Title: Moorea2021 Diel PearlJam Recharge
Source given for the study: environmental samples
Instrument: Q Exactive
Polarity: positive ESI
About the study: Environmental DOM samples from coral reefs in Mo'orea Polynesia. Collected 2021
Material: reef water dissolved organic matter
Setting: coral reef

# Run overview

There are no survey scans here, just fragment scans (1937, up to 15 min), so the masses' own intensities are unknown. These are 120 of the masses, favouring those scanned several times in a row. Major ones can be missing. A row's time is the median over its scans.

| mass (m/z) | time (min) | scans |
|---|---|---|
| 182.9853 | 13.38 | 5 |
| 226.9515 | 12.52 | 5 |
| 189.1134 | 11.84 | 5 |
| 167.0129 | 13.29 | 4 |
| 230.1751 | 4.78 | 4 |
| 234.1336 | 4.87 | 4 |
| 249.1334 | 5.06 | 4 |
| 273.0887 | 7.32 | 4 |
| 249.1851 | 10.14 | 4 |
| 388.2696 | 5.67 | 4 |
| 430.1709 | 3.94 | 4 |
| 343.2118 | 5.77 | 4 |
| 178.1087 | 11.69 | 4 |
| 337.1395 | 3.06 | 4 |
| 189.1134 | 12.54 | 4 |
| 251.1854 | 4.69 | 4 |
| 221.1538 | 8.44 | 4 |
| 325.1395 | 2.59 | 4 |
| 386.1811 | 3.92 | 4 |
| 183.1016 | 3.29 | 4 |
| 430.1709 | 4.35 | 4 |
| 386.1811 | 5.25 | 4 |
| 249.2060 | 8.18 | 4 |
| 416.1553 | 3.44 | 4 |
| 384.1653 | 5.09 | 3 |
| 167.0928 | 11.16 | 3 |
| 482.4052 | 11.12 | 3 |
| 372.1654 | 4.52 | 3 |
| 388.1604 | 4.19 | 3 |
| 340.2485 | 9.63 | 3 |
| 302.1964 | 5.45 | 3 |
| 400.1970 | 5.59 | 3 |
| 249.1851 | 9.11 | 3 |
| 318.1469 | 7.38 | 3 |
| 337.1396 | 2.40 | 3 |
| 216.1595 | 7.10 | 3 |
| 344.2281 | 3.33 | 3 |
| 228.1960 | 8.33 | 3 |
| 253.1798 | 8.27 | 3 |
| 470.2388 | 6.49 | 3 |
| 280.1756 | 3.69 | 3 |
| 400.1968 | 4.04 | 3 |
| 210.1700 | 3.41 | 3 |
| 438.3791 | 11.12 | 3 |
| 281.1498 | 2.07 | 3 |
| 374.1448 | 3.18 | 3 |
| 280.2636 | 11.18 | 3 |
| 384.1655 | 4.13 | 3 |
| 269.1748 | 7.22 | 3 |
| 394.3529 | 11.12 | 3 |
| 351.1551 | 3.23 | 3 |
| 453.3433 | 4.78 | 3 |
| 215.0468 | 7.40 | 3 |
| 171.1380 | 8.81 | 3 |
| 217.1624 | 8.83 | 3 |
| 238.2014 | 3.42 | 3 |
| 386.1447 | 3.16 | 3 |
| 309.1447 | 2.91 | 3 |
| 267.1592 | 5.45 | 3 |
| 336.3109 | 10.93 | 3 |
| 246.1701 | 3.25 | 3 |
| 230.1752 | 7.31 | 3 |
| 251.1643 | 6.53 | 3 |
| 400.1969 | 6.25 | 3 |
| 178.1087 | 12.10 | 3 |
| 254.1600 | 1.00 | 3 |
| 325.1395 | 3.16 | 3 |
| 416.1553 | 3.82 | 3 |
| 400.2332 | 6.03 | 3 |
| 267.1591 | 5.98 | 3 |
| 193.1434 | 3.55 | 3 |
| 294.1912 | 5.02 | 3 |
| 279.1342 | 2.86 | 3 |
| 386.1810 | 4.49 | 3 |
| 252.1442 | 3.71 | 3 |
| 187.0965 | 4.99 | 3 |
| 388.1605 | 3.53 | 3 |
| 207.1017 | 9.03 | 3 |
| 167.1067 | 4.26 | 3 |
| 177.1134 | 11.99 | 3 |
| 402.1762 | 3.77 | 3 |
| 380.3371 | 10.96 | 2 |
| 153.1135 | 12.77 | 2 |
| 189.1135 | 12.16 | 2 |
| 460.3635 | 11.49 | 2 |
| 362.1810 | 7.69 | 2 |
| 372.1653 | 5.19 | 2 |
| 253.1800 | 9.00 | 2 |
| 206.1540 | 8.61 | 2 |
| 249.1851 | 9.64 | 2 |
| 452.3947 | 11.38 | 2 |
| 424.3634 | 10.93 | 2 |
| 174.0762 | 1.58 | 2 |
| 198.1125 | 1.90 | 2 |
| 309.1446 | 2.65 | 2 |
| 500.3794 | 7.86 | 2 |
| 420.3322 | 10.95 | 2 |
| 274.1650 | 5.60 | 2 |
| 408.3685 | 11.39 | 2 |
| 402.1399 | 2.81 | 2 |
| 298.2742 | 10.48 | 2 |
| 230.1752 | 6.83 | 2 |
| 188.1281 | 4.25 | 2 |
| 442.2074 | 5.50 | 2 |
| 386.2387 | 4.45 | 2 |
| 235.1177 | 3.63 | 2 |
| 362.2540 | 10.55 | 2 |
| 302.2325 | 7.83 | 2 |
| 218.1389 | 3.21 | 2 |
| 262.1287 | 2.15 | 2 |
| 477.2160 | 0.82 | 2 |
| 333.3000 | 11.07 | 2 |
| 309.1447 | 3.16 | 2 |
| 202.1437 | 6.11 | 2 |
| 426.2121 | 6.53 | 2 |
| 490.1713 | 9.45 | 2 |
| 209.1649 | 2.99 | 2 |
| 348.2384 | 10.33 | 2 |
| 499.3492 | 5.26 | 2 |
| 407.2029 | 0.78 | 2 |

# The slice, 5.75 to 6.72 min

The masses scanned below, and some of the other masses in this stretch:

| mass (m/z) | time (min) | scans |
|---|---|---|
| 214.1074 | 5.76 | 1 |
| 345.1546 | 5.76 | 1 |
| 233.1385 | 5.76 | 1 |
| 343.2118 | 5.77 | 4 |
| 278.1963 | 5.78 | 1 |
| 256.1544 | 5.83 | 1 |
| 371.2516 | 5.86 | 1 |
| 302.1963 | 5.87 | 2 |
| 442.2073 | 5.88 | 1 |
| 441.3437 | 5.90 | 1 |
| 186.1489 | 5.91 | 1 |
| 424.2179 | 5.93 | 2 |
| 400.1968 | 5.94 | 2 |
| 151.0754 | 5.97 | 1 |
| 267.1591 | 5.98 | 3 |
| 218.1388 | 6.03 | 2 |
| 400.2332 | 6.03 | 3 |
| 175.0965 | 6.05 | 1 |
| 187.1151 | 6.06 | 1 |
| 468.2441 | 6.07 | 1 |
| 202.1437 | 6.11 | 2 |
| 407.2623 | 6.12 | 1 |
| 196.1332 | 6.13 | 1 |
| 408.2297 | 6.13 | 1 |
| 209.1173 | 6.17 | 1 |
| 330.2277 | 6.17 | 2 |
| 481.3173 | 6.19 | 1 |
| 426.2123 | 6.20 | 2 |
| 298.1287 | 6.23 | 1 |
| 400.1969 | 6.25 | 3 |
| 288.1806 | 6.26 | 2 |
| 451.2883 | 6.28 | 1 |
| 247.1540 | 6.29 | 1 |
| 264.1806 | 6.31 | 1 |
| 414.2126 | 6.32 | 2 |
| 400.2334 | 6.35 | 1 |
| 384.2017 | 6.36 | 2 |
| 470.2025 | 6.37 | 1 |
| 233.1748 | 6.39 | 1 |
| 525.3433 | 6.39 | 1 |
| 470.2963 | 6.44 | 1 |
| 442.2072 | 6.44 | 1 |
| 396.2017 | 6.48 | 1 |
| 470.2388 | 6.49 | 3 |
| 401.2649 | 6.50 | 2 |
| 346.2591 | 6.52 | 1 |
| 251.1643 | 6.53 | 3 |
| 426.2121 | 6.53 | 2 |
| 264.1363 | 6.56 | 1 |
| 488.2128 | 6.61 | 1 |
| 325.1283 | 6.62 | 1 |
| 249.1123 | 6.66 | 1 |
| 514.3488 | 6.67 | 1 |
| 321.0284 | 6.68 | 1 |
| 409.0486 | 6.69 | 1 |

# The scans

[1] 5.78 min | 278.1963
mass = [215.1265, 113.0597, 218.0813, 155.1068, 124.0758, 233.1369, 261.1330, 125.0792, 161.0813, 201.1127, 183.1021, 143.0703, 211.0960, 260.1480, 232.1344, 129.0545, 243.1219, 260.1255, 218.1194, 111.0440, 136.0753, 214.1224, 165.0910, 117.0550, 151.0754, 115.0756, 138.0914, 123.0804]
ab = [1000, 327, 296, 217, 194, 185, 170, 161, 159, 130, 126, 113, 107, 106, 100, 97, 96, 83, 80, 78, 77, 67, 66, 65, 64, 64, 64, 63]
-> Ion formula C13H28NO5+; adduct and structure open. This scan alone may not settle the call.

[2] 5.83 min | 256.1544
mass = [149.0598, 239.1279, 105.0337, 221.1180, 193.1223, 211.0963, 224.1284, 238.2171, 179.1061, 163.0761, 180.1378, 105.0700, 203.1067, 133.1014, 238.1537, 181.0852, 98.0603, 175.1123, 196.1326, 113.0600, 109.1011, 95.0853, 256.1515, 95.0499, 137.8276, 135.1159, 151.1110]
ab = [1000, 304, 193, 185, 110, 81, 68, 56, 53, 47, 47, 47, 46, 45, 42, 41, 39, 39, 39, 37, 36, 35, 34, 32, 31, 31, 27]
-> C13H22NO4+; most likely C13H18O4 as [M+NH4]+. No structure assigned. Some main peaks are unassigned, so the spectrum may be mixed.

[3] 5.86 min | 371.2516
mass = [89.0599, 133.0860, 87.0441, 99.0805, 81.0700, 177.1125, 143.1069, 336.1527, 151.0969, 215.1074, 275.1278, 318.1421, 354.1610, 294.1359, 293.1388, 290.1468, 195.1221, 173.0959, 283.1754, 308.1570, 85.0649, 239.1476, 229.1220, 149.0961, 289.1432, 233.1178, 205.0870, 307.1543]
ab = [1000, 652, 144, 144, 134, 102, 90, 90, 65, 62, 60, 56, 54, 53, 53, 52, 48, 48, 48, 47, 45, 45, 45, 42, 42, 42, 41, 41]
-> By mass alone: 151.0969 C6H15O4+, 143.1069 C8H15O2+, 133.0860 C6H13O3+, 99.0805 C6H11O+, 89.0599 C4H9O2+, 87.0441 C4H7O2+, 81.0700 C6H9+. No formula scored well. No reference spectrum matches.

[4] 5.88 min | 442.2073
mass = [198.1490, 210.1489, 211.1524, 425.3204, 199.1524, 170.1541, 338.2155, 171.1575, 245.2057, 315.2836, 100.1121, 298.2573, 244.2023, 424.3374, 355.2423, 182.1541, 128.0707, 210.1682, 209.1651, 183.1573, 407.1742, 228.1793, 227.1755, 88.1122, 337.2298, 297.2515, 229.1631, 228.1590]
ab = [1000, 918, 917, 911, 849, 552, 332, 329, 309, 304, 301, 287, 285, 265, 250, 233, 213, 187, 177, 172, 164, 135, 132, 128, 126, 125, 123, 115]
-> Ion formula C21H32NO9+; adduct and structure open. This scan alone may not settle the call.

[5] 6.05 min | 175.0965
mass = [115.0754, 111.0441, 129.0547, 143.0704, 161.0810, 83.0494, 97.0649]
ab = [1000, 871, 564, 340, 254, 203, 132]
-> Likely Dimethyl adipate, COC(=O)CCCCC(=O)OC (C8H14O4, [M+H]+).
Fragment ions: 83.0494: C5H7O+ (C3H8O3 lost); 97.0649: C6H9O+ (C2H6O3 lost); 111.0441: C6H7O2+; 115.0754: C6H11O2+ (piece *CCCCC(=O)OC); 129.0547: C6H9O3+ (C2H6O lost); 143.0704: C7H11O3+ (CH4O lost); 161.0810: C7H13O4+ (CH2 lost)
Candidates for C8H14O4 [M+H]+, with the chance of each: Dimethyl adipate, COC(=O)CCCCC(=O)OC 0.75; other 0.25

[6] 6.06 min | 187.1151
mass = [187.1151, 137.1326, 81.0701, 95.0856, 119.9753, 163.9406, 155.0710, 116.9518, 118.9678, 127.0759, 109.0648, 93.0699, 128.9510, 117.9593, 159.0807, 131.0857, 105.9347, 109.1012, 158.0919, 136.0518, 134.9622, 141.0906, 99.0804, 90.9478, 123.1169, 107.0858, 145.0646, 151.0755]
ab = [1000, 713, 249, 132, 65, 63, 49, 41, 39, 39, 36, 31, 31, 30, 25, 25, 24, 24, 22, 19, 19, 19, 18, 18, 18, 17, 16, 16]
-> C10H19OS+; most likely C10H18OS as [M+H]+. No structure assigned.
Fragment ions: 81.0701: C6H9+ (C4H10OS lost); 93.0699: C7H9+; 95.0856: C7H11+ (C3H8OS lost); 109.0648: C7H9O+; 137.1326: C10H17+ (H2OS lost); 187.1151: precursor
Candidates for C10H18OS [M+H]+, with the chance of each: 1,7,7-trimethyl-2-sulfanyloxybicyclo[2.2.1]heptane, CC1(C)C2CCC1(C)C(OS)C2 0.10; 2-hydroxysulfanyl-1,7,7-trimethylbicyclo[2.2.1]heptane, CC1(C)C2CCC1(C)C(SO)C2 0.09; other 0.81

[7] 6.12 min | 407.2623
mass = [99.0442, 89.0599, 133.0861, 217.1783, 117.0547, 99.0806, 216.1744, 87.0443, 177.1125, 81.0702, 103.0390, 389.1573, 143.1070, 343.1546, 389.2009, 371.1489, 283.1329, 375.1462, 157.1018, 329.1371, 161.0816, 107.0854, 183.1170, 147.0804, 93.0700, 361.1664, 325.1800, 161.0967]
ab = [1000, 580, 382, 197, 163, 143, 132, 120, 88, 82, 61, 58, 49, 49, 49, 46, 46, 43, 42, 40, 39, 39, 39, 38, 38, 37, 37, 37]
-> By mass alone: 133.0861 C6H13O3+, 117.0547 C5H9O3+, 103.0390 C4H7O3+, 99.0806 C6H11O+, 99.0442 C5H7O2+, 89.0599 C4H9O2+, 87.0443 C4H7O2+, 81.0702 C6H9+. No formula scored well. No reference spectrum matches.

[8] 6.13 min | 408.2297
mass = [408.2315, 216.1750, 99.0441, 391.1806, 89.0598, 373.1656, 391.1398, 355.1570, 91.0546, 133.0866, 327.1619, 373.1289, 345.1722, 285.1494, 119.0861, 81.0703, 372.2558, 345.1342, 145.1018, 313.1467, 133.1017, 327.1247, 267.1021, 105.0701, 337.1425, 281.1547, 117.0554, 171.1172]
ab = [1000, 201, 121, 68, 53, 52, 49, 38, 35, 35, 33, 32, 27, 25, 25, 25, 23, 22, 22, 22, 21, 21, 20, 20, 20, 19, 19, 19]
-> By mass alone: 171.1172 C13H15+, 145.1018 C11H13+, 133.1017 C10H13+, 119.0861 C9H11+, 105.0701 C8H9+, 99.0441 C5H7O2+, 91.0546 C7H7+, 89.0598 C4H9O2+, 81.0703 C6H9+. No formula scored well. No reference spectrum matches.

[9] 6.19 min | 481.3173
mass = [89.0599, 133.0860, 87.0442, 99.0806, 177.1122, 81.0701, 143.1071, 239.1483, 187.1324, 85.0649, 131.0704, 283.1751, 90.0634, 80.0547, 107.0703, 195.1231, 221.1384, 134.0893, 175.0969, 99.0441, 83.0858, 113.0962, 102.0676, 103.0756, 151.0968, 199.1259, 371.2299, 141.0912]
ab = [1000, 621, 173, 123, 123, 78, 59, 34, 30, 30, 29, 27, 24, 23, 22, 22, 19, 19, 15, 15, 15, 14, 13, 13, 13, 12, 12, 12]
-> By mass alone: 143.1071 C8H15O2+, 133.0860 C6H13O3+, 99.0806 C6H11O+, 89.0599 C4H9O2+, 87.0442 C4H7O2+, 81.0701 C6H9+. Tentative formulas, best first: C27H45O7+, score 0.32. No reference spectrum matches.

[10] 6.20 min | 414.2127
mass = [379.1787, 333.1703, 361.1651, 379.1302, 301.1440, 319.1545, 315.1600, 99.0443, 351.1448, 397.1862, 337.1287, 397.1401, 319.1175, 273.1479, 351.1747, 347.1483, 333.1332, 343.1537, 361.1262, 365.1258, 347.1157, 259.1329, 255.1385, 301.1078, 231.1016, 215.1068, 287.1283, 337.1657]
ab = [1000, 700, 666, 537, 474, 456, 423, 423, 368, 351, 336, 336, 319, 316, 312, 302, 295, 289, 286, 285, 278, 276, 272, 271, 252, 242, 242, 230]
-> C20H32NO8+; most likely C20H28O8 as [M+NH4]+. No structure assigned.
Fragment ions: 99.0443: C5H7O2+; 215.1068: C14H15O2+; 255.1385: C17H19O2+; 273.1479: C17H21O3+; 287.1283: C17H19O4+; 301.1078: C17H17O5+; 301.1440: C18H21O4+; 315.1600: C19H23O4+; 319.1175: C17H19O6+; 319.1545: C18H23O5+; 333.1332: C18H21O6+; 333.1703: C19H25O5+; 337.1287: C17H21O7+; 337.1657: C18H25O6+ (C2H7NO2 lost); 343.1537: C20H23O5+; 347.1483: C19H23O6+; 351.1448: C18H23O7+; 361.1651: C20H25O6+ (2 H2O + NH3 lost); 397.1862: C20H29O8+ (NH3 lost)

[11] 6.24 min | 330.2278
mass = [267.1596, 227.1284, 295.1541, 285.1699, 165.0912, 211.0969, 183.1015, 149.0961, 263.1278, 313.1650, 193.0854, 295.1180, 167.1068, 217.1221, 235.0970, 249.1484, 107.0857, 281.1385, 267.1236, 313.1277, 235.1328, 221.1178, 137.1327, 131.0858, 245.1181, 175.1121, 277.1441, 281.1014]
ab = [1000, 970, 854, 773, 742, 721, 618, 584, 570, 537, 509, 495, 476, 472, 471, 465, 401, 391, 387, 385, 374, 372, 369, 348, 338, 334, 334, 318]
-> Best ion formula, uncertain: C17H32NO5+.
Fragment ions: 107.0857: C8H11+; 131.0858: C10H11+; 137.1327: C10H17+ (C7H15NO5 lost); 149.0961: C10H13O+; 165.0912: C10H13O2+; 167.1068: C10H15O2+ (C7H17NO3 lost); 175.1121: C12H15O+; 183.1015: C10H15O3+ (C7H17NO2 lost); 217.1221: C14H17O2+; 227.1284: C12H19O4+ (C5H13NO lost); 235.1328: C14H19O3+; 249.1484: C15H21O3+; 267.1596: C15H23O4+; 285.1699: C15H25O5+ (C2H7N lost)
Candidates for C17H28O5 [M+NH4]+, with the chance of each: Arteether, CCOC1OC2OC3(C)CCC4C(C)CCC(C1C)C24OO3 0.19; other 0.81

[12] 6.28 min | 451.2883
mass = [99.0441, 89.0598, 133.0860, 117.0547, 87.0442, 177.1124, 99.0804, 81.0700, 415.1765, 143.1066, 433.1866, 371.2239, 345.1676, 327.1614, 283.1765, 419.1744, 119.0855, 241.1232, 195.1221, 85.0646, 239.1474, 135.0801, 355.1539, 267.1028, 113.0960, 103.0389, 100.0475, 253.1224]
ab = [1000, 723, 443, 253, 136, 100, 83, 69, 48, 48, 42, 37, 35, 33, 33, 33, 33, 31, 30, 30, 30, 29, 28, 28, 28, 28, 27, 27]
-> By mass alone: 133.0860 C6H13O3+, 117.0547 C5H9O3+, 99.0804 C6H11O+, 99.0441 C5H7O2+, 89.0598 C4H9O2+, 87.0442 C4H7O2+, 81.0700 C6H9+. No formula scored well. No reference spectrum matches.

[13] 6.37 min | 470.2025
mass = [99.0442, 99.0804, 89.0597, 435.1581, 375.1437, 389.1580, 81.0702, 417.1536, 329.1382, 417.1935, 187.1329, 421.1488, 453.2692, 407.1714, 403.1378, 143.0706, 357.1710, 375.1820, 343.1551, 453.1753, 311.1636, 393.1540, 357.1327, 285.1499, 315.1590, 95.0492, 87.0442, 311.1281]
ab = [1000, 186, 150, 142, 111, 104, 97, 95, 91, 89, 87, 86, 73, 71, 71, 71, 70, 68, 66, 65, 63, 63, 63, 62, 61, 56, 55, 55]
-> C22H32NO10+; most likely C22H28O10 as [M+NH4]+. No structure assigned.
Fragment ions: 81.0702: C6H9+; 87.0442: C4H7O2+; 89.0597: C4H9O2+; 95.0492: C6H7O+; 99.0442: C5H7O2+; 99.0804: C6H11O+; 143.0706: C7H11O3+; 187.1329: C10H19O3+; 311.1281: C19H19O4+; 311.1636: C20H23O3+; 315.1590: C19H23O4+ (C3H9NO6 lost); 329.1382: C19H21O5+; 343.1551: C20H23O5+; 357.1327: C20H21O6+; 357.1710: C21H25O5+; 375.1437: C20H23O7+; 393.1540: C20H25O8+ (C2H7NO2 lost); 403.1378: C21H23O8+; 407.1714: C21H27O8+ (CH5NO2 lost); 417.1536: C22H25O8+ (2 H2O + NH3 lost); 421.1488: C21H25O9+; 453.1753: C22H29O10+ (NH3 lost)

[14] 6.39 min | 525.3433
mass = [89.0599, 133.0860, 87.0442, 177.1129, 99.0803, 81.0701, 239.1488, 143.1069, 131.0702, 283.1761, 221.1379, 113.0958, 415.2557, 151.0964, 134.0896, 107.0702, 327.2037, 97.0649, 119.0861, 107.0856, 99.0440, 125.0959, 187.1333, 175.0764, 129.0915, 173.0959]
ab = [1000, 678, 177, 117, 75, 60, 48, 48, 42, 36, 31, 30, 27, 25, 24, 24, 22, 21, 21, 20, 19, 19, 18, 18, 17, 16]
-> Tentative formulas, best first: C29H49O8+, score 0.56. If C29H49O8+: fragment formulas: 239.1488 C10H23O6+, 143.1069 C8H15O2+, 131.0702 C6H11O3+, 99.0803 C6H11O+, 87.0442 C4H7O2+, 81.0701 C6H9+. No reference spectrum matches.

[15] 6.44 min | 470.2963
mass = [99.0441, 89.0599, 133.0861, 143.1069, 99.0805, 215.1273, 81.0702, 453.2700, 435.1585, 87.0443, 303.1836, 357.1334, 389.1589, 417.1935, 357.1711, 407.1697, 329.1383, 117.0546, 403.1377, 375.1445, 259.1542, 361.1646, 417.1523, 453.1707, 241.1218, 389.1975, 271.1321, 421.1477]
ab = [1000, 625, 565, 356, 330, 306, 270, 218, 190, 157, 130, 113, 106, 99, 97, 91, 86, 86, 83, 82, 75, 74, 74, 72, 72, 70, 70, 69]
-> C21H44NO10+; most likely C21H40O10 as [M+NH4]+. No structure assigned.
Fragment ions: 81.0702: C6H9+; 87.0443: C4H7O2+; 89.0599: C4H9O2+; 99.0441: C5H7O2+; 99.0805: C6H11O+; 117.0546: C5H9O3+; 133.0861: C6H13O3+; 143.1069: C8H15O2+; 215.1273: C11H19O4+; 241.1218: C16H17O2+; 453.2700: C21H41O10+ (NH3 lost)

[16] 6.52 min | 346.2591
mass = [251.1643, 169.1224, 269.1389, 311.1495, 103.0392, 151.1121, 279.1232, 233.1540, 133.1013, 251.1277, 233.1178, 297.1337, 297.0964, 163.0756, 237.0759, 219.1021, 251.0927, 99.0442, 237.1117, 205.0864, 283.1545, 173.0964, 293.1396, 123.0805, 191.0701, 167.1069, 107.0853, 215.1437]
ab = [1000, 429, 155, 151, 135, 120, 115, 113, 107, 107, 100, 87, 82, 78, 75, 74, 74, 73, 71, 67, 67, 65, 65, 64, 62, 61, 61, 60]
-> C18H36NO5+; most likely C18H32O5 as [M+NH4]+. No structure assigned.
Fragment ions: 99.0442: C5H7O2+; 103.0392: C4H7O3+; 107.0853: C8H11+; 123.0805: C8H11O+; 133.1013: C10H13+; 151.1121: C10H15O+; 163.0756: C10H11O2+; 167.1069: C10H15O2+; 169.1224: C10H17O2+ (C8H19NO3 lost); 173.0964: C12H13O+; 215.1437: C15H19O+; 233.1540: C15H21O2+; 251.1643: C15H23O3+

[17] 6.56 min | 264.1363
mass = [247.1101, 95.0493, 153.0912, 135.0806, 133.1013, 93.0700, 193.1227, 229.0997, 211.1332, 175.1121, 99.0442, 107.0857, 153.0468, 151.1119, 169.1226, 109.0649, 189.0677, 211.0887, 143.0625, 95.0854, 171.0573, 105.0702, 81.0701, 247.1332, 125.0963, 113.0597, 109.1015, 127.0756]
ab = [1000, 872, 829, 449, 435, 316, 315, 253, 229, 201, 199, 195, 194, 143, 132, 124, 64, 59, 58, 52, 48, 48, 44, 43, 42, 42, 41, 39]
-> Best ion formula, uncertain: C12H23ClNO3+.
Fragment ions: 81.0701: C6H9+ (C6H14ClNO3 lost); 93.0700: C7H9+; 95.0493: C6H7O+; 95.0854: C7H11+ (C5H12ClNO3 lost); 99.0442: C5H7O2+ (C7H16ClNO lost); 105.0702: C8H9+; 107.0857: C8H11+; 109.0649: C7H9O+; 109.1015: C8H13+ (C4H10ClNO3 lost); 113.0597: C6H9O2+ (C6H14ClNO lost); 125.0963: C8H13O+ (C4H10ClNO2 lost); 133.1013: C10H13+; 135.0806: C9H11O+; 143.0625: C8H12Cl+ (C4H11NO3 lost); 151.1119: C10H15O+; 153.0468: C9H10Cl+; 153.0912: C9H13O2+; 169.1226: C10H17O2+ (C2H6ClNO lost); 171.0573: C9H12ClO+; 189.0677: C9H14ClO2+ (C3H9NO lost); 211.0887: C12H16ClO+ (2 H2O + NH3 lost); 229.0997: C12H18ClO2+ (H2O + NH3 lost); 247.1101: C12H20ClO3+ (NH3 lost)

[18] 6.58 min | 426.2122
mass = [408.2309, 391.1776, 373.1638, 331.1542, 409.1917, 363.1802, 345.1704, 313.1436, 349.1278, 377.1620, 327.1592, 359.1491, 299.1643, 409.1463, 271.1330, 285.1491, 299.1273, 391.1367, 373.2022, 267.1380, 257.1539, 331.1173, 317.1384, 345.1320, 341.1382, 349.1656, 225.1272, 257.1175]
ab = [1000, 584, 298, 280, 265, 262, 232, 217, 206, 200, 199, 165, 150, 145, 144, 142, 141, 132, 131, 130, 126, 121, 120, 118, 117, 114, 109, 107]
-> C21H32NO8+; most likely C21H28O8 as [M+NH4]+. No structure assigned.
Fragment ions: 225.1272: C16H17O+; 257.1539: C17H21O2+ (C4H11NO6 lost); 267.1380: C18H19O2+; 285.1491: C18H21O3+; 299.1273: C18H19O4+; 299.1643: C19H23O3+; 313.1436: C19H21O4+; 317.1384: C18H21O5+; 327.1592: C20H23O4+; 331.1173: C18H19O6+; 331.1542: C19H23O5+; 341.1382: C20H21O5+; 345.1704: C20H25O5+; 349.1278: C18H21O7+; 349.1656: C19H25O6+ (C2H7NO2 lost); 359.1491: C20H23O6+; 363.1802: C20H27O6+ (CH5NO2 lost); 373.1638: C21H25O6+ (2 H2O + NH3 lost)

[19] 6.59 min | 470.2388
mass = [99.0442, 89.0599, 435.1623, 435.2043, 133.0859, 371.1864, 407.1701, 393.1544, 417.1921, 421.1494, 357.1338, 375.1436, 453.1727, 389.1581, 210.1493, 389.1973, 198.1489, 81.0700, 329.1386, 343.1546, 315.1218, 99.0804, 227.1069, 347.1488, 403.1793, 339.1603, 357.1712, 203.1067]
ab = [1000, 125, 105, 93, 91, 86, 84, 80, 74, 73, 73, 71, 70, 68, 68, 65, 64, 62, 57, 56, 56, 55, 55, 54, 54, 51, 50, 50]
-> C23H36NO9+; most likely C23H32O9 as [M+NH4]+. No structure assigned.
Fragment ions: 81.0700: C6H9+; 89.0599: C4H9O2+; 99.0442: C5H7O2+; 99.0804: C6H11O+; 133.0859: C6H13O3+; 198.1489: C11H20NO2+; 203.1067: C13H15O2+; 210.1493: C12H20NO2+; 227.1069: C15H15O2+; 339.1603: C21H23O4+; 343.1546: C20H23O5+; 357.1338: C20H21O6+; 357.1712: C21H25O5+; 371.1864: C22H27O5+; 375.1436: C20H23O7+; 389.1973: C22H29O6+; 393.1544: C20H25O8+; 407.1701: C21H27O8+; 417.1921: C23H29O7+ (2 H2O + NH3 lost)

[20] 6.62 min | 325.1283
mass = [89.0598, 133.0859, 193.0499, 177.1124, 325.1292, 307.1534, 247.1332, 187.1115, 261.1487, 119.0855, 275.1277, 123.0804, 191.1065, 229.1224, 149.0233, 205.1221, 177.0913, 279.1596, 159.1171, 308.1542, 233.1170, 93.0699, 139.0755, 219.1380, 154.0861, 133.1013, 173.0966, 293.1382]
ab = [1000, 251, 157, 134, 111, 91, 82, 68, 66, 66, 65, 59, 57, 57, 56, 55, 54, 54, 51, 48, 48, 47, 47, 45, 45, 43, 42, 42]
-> C16H21O7+; most likely C16H20O7 as [M+H]+. No structure assigned. This scan alone may not settle the call.
Fragment ions: 89.0598: C4H9O2+; 93.0699: C7H9+; 119.0855: C9H11+; 123.0804: C8H11O+; 133.0859: C6H13O3+ (C10H8O4 lost); 133.1013: C10H13+ (C6H8O7 lost); 139.0755: C8H11O2+ (C8H10O5 lost); 149.0233: C8H5O3+ (C8H16O4 lost); 159.1171: C12H15+ (C4H6O7 lost); 173.0966: C12H13O+ (C4H8O6 lost); 177.0913: C11H13O2+ (C5H8O5 lost); 177.1124: C8H17O4+ (C8H4O3 lost); 187.1115: C13H15O+ (C3H6O6 lost); 191.1065: C12H15O2+ (C4H6O5 lost); 193.0499: C10H9O4+ (C6H12O3 lost); 205.1221: C13H17O2+ (C3H4O5 lost); 219.1380: C14H19O2+ (C2H2O5 lost); 229.1224: C15H17O2+ (CH4O5 lost); 233.1170: C14H17O3+ (C2H4O4 lost); 247.1332: C15H19O3+ (CH2O4 lost); 325.1292: precursor

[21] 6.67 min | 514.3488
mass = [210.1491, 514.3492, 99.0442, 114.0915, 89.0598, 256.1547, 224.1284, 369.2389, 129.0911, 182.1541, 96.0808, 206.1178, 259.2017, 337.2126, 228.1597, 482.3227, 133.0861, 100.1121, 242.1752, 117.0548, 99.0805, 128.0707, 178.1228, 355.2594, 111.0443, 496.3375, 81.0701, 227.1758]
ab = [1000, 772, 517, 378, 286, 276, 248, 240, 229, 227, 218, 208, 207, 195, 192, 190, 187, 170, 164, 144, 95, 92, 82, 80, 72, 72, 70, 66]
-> [M+H]+ of C26H47N3O7; a weak lead is COC(=O)CCCCCNC(=O)CCCCCNC(=O)CCCCCNC(=O)CCCCC(=O)OC or something close to it. Likely class: Fatty Acyls.
Fragment ions: 81.0701: C6H9+; 96.0808: C6H10N+; 99.0442: C5H7O2+; 99.0805: C6H11O+; 100.1121: C6H14N+; 111.0443: C6H7O2+; 114.0915: C6H12NO+; 117.0548: C5H9O3+; 128.0707: C6H10NO2+; 129.0911: C7H13O2+; 178.1228: C11H16NO+; 182.1541: C11H20NO+; 206.1178: C12H16NO2+; 210.1491: C12H20NO2+; 224.1284: C12H18NO3+; 227.1758: C12H23N2O2+; 228.1597: C12H22NO3+; 242.1752: C13H24NO3+; 256.1547: C13H22NO4+; 259.2017: C13H27N2O3+; 337.2126: C18H29N2O4+ (C8H19NO3 lost); 355.2594: C19H35N2O4+ (C7H13NO3 lost); 369.2389: C19H33N2O5+ (C7H15NO2 lost); 482.3227: C25H44N3O6+ (CH4O lost); 496.3375: C26H46N3O6+ (H2O lost); 514.3492: precursor
Candidates for C26H47N3O7 [M+H]+, with the chance of each: COC(=O)CCCCCNC(=O)CCCCCNC(=O)CCCCCNC(=O)CCCCC(=O)OC 0.27; other 0.73

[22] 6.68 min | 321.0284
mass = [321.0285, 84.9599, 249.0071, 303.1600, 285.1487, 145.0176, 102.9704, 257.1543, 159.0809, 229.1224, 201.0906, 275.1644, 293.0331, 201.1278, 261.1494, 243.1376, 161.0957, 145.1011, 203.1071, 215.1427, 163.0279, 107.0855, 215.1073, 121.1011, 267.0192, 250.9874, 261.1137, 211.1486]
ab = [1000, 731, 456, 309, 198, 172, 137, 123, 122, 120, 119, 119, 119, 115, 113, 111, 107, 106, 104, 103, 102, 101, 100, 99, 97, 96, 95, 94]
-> Precursor loses CO to 293.0331. By mass alone: 107.0855 C8H11+. No formula scored well. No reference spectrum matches.

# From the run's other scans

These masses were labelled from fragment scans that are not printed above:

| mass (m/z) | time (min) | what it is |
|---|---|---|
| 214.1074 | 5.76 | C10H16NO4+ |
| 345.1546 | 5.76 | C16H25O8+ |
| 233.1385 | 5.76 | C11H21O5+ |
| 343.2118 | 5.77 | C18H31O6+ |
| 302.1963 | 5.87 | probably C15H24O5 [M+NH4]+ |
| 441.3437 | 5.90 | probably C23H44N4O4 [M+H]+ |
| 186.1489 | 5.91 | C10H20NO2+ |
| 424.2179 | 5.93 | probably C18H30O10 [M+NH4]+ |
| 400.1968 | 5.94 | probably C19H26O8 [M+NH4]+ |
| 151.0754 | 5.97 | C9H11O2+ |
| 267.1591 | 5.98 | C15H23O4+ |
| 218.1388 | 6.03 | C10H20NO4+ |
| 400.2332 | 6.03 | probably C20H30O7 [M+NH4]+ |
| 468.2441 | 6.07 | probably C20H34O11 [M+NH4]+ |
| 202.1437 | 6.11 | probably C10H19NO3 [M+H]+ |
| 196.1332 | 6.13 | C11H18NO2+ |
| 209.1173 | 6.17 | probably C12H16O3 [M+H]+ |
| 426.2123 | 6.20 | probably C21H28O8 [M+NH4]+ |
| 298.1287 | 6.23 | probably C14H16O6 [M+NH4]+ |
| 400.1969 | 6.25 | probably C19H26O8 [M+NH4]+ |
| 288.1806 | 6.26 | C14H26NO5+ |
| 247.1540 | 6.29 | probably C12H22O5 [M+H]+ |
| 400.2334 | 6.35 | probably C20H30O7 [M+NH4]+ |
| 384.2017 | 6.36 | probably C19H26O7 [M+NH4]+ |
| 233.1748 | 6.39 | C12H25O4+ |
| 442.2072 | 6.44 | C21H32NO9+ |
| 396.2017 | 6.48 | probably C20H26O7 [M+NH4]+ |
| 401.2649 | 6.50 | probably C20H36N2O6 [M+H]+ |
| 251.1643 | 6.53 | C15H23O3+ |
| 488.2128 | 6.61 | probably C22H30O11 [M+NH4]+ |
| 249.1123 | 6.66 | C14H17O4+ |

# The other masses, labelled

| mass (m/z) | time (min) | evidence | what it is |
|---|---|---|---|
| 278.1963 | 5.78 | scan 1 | probably C13H28NO5+ |
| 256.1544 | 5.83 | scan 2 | probably C13H18O4 [M+NH4]+ (the spectrum may be mixed) |
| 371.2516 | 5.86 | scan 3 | unassigned |
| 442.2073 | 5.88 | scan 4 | probably C21H32NO9+ |
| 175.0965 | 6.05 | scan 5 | likely Dimethyl adipate, C8H14O4 [M+H]+, usually a lab contaminant |
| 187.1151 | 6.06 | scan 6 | probably C10H18OS [M+H]+ |
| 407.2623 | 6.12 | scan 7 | unassigned |
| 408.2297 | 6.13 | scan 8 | unassigned |
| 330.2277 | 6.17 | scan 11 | tentatively C17H32NO5+ |
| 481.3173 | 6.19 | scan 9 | unassigned |
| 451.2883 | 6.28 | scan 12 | unassigned |
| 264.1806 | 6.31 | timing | probably [M+NH4]+ of the molecule that gives 247.1540 (C12H22O5) |
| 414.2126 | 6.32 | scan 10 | probably C20H28O8 [M+NH4]+ |
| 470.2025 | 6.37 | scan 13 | probably C22H28O10 [M+NH4]+ |
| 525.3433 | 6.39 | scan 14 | unassigned |
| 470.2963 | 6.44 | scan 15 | probably C21H40O10 [M+NH4]+, in a PEG-type series, so probably a contaminant |
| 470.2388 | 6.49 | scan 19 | probably C23H32O9 [M+NH4]+ |
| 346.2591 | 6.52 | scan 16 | probably C18H32O5 [M+NH4]+ |
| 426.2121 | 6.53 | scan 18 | probably C21H28O8 [M+NH4]+ |
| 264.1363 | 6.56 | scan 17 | tentatively C12H23ClNO3+ |
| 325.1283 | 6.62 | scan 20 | probably C16H20O7 [M+H]+ |
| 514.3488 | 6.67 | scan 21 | tentatively COC(=O)CCCCCNC(=O)CCCCCNC(=O)CCCCCNC(=O)CCCCC(=O)OC or an isomer, C26H47N3O7 [M+H]+, usually a lab contaminant |
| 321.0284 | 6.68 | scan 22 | unassigned |
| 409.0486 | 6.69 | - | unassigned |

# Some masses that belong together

- At 6.29 min, 2 masses probably come from one molecule, C12H22O5: 247.1540 [M+H]+ and 264.1806 [M+NH4]+.